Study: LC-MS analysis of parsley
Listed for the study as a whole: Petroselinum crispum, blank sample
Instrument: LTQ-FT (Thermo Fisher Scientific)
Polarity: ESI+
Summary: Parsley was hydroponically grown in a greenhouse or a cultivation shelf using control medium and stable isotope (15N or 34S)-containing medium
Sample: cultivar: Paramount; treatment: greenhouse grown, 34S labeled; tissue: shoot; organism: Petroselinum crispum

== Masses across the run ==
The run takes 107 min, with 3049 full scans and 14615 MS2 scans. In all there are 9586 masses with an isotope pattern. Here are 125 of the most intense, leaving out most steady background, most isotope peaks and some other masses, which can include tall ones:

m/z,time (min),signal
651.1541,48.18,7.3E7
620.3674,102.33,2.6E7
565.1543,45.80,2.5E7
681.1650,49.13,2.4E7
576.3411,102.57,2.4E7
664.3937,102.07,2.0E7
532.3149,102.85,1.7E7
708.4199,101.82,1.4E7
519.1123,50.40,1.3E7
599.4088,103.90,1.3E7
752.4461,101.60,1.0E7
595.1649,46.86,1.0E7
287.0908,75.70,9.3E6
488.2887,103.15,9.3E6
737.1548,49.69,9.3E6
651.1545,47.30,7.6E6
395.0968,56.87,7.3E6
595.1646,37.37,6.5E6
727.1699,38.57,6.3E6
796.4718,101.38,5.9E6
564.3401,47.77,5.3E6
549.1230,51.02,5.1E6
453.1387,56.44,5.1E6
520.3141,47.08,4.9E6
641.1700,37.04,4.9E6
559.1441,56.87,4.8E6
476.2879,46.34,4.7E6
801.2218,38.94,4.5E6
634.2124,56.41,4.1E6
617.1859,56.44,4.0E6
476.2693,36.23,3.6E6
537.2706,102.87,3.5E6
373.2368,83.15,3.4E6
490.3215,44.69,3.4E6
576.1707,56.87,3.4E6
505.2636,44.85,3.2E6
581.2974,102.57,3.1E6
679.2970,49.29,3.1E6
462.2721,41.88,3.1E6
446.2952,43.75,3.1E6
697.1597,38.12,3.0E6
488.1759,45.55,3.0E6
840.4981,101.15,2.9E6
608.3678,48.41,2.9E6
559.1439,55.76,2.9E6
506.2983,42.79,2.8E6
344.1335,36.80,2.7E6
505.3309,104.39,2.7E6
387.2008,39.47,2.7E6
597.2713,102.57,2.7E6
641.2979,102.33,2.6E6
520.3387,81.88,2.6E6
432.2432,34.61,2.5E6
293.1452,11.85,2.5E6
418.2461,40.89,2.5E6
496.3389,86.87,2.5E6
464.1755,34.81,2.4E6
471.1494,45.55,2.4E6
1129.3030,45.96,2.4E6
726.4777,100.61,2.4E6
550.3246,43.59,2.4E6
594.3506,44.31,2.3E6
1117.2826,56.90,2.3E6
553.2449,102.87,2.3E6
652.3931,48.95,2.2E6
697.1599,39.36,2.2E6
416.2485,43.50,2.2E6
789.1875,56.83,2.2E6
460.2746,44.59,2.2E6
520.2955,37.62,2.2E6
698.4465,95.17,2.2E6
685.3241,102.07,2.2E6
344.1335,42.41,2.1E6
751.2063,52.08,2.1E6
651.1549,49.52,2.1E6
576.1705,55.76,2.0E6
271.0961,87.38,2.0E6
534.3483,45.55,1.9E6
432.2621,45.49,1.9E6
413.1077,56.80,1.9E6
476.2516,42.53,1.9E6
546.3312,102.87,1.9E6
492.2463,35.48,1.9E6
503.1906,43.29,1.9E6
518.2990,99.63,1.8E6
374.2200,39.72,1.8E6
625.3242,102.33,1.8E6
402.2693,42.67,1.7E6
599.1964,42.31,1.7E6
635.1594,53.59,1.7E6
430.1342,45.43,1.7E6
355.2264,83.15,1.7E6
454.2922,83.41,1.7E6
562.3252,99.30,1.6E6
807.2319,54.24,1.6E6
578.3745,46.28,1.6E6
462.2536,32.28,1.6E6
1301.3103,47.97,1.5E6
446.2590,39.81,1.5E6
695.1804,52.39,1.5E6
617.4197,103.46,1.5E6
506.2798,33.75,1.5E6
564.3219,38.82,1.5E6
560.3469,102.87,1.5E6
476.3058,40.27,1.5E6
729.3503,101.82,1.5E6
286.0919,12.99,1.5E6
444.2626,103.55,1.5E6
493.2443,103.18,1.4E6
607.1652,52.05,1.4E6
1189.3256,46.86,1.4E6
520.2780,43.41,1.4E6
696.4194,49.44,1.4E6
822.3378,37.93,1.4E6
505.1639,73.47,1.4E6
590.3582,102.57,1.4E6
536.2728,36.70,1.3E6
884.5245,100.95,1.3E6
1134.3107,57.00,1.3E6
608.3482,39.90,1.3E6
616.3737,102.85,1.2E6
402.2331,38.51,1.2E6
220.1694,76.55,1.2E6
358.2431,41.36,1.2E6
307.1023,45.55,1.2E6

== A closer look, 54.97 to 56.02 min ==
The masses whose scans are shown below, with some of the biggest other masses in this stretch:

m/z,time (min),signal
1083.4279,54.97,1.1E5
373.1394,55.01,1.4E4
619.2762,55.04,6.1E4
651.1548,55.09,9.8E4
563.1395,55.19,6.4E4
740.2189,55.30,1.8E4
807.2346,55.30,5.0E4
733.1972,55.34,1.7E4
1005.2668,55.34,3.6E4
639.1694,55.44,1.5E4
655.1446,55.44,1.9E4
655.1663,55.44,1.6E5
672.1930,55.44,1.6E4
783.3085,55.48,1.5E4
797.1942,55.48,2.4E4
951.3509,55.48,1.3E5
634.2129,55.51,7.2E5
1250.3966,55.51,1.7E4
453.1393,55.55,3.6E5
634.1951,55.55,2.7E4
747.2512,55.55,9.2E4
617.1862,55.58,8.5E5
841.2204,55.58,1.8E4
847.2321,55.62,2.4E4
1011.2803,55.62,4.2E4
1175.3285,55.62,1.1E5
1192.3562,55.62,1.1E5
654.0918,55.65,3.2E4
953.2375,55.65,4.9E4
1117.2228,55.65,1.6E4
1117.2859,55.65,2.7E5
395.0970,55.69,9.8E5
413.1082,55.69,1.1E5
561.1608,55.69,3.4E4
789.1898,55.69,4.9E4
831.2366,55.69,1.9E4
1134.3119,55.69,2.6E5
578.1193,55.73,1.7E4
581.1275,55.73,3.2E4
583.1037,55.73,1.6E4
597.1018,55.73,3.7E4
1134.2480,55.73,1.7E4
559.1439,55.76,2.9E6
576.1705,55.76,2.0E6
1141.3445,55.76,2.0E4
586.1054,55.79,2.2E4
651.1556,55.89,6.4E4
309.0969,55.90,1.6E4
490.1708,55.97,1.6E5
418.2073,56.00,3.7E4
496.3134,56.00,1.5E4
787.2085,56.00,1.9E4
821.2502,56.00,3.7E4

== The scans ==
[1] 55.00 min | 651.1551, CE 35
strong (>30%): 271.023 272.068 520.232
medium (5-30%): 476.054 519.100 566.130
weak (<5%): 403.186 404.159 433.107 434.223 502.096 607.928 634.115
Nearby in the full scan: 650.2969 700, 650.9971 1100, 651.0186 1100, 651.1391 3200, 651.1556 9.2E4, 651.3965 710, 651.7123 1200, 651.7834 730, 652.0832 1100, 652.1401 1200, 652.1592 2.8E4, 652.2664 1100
The ion is C29H31O17+. A better scan would help confirm this.
Peaks:
272.068 C15H12O5+•
519.100 C20H23O16+

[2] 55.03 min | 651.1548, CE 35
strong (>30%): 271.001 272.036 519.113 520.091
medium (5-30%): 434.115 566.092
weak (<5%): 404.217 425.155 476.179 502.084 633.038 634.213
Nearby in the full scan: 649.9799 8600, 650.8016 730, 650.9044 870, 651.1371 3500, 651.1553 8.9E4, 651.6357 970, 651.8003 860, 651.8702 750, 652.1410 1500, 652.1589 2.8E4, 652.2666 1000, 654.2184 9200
The ion is C29H31O17+. A better scan would help confirm this.

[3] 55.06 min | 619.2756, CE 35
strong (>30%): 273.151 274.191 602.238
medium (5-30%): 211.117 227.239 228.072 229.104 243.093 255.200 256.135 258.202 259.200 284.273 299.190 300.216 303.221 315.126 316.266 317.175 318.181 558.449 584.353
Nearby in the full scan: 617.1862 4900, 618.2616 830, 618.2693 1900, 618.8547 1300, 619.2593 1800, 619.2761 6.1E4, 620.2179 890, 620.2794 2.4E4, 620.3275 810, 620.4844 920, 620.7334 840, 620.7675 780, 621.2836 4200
Ranked ion formulas (unconfirmed): C34H40FN4O4S+ 0.15.

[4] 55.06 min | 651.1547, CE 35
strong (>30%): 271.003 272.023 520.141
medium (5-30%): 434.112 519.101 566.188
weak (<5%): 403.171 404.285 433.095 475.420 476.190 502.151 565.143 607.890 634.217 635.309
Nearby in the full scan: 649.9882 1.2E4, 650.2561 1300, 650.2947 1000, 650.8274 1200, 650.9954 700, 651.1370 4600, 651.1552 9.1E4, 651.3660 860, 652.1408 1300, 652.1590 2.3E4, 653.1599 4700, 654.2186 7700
The ion is C29H31O17+. A better scan would help confirm this.

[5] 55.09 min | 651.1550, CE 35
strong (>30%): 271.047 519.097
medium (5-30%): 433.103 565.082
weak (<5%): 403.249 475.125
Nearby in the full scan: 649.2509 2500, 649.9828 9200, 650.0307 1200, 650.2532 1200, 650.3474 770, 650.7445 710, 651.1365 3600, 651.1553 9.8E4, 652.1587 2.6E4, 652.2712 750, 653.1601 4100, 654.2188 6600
The ion is C29H31O17+. A better scan would help confirm this.

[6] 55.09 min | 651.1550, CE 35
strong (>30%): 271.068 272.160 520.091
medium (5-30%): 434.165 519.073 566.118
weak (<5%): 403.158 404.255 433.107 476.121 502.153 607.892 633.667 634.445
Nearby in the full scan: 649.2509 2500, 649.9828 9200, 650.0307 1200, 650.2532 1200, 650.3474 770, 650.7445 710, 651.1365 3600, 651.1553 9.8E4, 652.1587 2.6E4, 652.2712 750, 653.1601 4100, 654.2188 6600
The ion is C29H31O17+. A better scan would help confirm this.

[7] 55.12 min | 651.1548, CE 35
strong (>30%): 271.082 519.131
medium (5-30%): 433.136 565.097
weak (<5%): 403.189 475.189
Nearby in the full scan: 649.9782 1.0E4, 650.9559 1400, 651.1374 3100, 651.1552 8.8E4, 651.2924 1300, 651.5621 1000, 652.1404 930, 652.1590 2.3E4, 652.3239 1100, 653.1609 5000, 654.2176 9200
The ion is C29H31O17+. A better scan would help confirm this.
Peaks:
271.082 C12H15O7+
565.097 C28H21O13+

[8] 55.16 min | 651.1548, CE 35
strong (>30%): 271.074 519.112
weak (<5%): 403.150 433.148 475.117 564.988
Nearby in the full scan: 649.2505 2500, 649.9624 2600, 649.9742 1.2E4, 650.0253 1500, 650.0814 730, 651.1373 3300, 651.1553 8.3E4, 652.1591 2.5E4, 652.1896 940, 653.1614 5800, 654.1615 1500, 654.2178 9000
The ion is C29H31O17+. A better scan would help confirm this.

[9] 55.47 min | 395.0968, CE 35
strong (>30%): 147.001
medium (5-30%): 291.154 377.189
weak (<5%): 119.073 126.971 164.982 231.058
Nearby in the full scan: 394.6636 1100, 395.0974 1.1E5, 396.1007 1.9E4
The ion is C18H19O10+. A better scan would help confirm this. Much of the strong signal is not assigned to this ion.

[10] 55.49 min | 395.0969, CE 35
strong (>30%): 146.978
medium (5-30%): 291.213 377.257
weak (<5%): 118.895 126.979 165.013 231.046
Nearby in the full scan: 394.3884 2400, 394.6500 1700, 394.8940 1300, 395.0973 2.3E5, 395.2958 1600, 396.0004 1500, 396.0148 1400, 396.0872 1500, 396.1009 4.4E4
The ion is C18H19O10+. A better scan would help confirm this. Much of the strong signal is not assigned to this ion.

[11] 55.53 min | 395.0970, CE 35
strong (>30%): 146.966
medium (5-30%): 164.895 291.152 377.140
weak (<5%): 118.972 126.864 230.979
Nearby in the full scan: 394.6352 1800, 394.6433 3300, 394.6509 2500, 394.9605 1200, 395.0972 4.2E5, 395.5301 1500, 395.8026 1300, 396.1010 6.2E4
The ion is C18H19O10+. A better scan would help confirm this. Much of the strong signal is not assigned to this ion.

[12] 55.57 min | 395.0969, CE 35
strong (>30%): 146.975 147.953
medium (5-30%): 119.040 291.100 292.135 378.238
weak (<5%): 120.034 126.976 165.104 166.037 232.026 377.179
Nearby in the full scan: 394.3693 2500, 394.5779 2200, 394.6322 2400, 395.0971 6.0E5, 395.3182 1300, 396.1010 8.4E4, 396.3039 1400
The ion is C18H19O10+. A better scan would help confirm this. Much of the strong signal is not assigned to this ion.

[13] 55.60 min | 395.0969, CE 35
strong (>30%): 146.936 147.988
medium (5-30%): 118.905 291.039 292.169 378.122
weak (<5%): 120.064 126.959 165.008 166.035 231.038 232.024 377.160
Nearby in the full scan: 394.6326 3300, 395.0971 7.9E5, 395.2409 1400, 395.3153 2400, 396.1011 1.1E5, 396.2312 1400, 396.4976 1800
The ion is C18H19O10+. A better scan would help confirm this. Much of the strong signal is not assigned to this ion.

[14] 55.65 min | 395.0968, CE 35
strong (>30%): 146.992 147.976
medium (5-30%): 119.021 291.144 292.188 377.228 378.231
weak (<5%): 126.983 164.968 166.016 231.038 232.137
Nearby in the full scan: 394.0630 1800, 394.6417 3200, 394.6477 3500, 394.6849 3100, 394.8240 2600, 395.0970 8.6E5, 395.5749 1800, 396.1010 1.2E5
Ion C18H19O10+, likely [M+H-H2O]+ of C18H20O11; structure open. A better scan would help confirm this.
Peaks:
146.992 C4H3O6+
Possible structures for C18H20O11 [M+H-H2O]+ (probability):
O=C(O)CC(=O)OCC1OC(O)C(OC(=O)C=Cc2ccc(O)cc2)C(O)C1O (in silico): 13%
not listed: 87%

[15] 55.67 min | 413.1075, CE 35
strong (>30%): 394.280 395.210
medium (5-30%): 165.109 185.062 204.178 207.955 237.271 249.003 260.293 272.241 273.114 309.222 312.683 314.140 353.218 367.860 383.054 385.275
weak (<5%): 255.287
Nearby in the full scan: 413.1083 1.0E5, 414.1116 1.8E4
Tentative composition C18H21O11+. This ion alone may not settle the call. Much of the strong signal is not assigned to this ion.

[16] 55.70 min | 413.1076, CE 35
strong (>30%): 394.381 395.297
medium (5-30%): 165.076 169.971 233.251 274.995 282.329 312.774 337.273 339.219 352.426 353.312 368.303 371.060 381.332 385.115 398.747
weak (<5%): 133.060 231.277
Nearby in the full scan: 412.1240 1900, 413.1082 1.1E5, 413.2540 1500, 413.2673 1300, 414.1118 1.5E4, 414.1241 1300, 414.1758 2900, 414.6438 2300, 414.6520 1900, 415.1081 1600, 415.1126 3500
Tentative composition C18H21O11+. This ion alone may not settle the call. Much of the strong signal is not assigned to this ion.

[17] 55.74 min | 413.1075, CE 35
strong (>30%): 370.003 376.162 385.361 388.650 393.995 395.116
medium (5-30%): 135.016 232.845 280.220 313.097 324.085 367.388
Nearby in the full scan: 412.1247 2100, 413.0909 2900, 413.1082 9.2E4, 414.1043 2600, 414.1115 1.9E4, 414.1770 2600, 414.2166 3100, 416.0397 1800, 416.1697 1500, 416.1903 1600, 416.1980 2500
Tentative composition C18H21O11+. This ion alone may not settle the call. Much of the strong signal is not assigned to this ion.

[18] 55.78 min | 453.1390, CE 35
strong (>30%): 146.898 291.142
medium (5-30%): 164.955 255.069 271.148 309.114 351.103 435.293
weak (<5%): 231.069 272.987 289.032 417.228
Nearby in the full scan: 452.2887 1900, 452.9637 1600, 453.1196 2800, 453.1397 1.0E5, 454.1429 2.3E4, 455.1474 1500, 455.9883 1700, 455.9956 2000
The ion is C21H25O11+. A better scan would help confirm this. Much of the strong signal is not assigned to this ion.

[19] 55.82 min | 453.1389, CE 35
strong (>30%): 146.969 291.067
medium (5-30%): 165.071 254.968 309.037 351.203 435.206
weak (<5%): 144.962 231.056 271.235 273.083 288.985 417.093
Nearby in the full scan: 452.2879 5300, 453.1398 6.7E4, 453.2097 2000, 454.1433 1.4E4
The ion is C21H25O11+. A better scan would help confirm this. Much of the strong signal is not assigned to this ion.

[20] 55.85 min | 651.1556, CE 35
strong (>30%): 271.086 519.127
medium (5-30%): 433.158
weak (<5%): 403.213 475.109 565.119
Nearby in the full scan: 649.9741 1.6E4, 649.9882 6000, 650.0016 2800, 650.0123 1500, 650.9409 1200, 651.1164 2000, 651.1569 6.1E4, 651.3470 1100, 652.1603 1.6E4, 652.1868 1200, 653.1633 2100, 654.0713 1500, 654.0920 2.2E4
The ion is C29H31O17+. A better scan would help confirm this. Much of the strong signal is not assigned to this ion.

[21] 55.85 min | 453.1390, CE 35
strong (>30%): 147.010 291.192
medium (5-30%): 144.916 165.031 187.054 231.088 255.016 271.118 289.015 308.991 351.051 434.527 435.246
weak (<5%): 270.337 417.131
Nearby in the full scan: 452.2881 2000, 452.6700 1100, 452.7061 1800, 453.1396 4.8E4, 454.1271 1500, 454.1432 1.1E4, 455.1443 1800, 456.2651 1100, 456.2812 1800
The ion is C21H25O11+. A better scan would help confirm this. Much of the strong signal is not assigned to this ion.

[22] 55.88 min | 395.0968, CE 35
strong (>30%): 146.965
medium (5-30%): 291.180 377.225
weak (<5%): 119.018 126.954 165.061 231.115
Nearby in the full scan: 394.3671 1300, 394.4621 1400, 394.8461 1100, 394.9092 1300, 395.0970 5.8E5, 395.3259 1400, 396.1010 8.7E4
The ion is C18H19O10+. A better scan would help confirm this. Much of the strong signal is not assigned to this ion.

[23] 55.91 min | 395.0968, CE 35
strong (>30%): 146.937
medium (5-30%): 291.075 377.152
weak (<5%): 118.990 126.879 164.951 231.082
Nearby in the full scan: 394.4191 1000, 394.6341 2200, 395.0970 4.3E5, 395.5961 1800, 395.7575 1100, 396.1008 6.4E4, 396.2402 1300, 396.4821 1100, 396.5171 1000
The ion is C18H19O10+. A better scan would help confirm this. Much of the strong signal is not assigned to this ion.

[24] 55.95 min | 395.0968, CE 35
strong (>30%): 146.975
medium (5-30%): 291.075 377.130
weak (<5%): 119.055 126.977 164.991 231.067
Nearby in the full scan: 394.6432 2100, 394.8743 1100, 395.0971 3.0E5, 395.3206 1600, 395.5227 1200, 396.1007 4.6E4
The ion is C18H19O10+. A better scan would help confirm this. Much of the strong signal is not assigned to this ion.

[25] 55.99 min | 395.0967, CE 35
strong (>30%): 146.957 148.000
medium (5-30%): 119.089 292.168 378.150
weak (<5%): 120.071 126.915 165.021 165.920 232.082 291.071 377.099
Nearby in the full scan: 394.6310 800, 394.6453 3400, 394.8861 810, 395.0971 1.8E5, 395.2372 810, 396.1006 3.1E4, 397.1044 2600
The ion is C18H19O10+. A better scan would help confirm this. Much of the strong signal is not assigned to this ion.

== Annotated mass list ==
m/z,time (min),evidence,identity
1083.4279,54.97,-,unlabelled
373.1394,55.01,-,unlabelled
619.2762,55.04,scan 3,unlabelled
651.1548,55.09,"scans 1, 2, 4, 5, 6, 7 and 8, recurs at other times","probably C29H31O17+ (perhaps background, or a peak's tail)"
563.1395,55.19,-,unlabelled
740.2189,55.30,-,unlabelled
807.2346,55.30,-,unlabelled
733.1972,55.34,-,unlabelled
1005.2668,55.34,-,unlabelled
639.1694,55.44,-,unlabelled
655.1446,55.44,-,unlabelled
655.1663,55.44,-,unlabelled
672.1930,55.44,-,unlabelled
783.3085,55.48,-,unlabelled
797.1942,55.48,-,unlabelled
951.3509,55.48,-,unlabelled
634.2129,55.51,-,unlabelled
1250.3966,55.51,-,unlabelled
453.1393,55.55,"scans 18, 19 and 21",probably C21H25O11+ (the spectrum may be mixed)
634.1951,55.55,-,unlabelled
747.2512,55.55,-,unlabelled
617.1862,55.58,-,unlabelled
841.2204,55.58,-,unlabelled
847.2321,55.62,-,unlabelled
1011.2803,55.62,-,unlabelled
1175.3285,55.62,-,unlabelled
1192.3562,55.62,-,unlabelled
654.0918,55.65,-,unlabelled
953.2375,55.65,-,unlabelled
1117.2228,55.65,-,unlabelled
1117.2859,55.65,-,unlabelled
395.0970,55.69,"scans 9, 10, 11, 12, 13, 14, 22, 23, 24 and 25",probably C18H20O11 [M+H-H2O]+
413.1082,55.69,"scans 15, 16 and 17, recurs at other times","tentatively C18H21O11+ (the spectrum may be mixed) (perhaps background, or a peak's tail)"
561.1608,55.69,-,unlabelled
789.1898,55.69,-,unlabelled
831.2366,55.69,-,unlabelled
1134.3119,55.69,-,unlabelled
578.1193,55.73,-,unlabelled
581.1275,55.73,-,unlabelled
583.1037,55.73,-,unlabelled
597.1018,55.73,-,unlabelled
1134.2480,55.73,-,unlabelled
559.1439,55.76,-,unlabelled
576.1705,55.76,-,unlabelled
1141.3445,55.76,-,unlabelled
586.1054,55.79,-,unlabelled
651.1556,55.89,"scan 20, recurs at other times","probably C29H31O17+ (the spectrum may be mixed) (perhaps background, or a peak's tail)"
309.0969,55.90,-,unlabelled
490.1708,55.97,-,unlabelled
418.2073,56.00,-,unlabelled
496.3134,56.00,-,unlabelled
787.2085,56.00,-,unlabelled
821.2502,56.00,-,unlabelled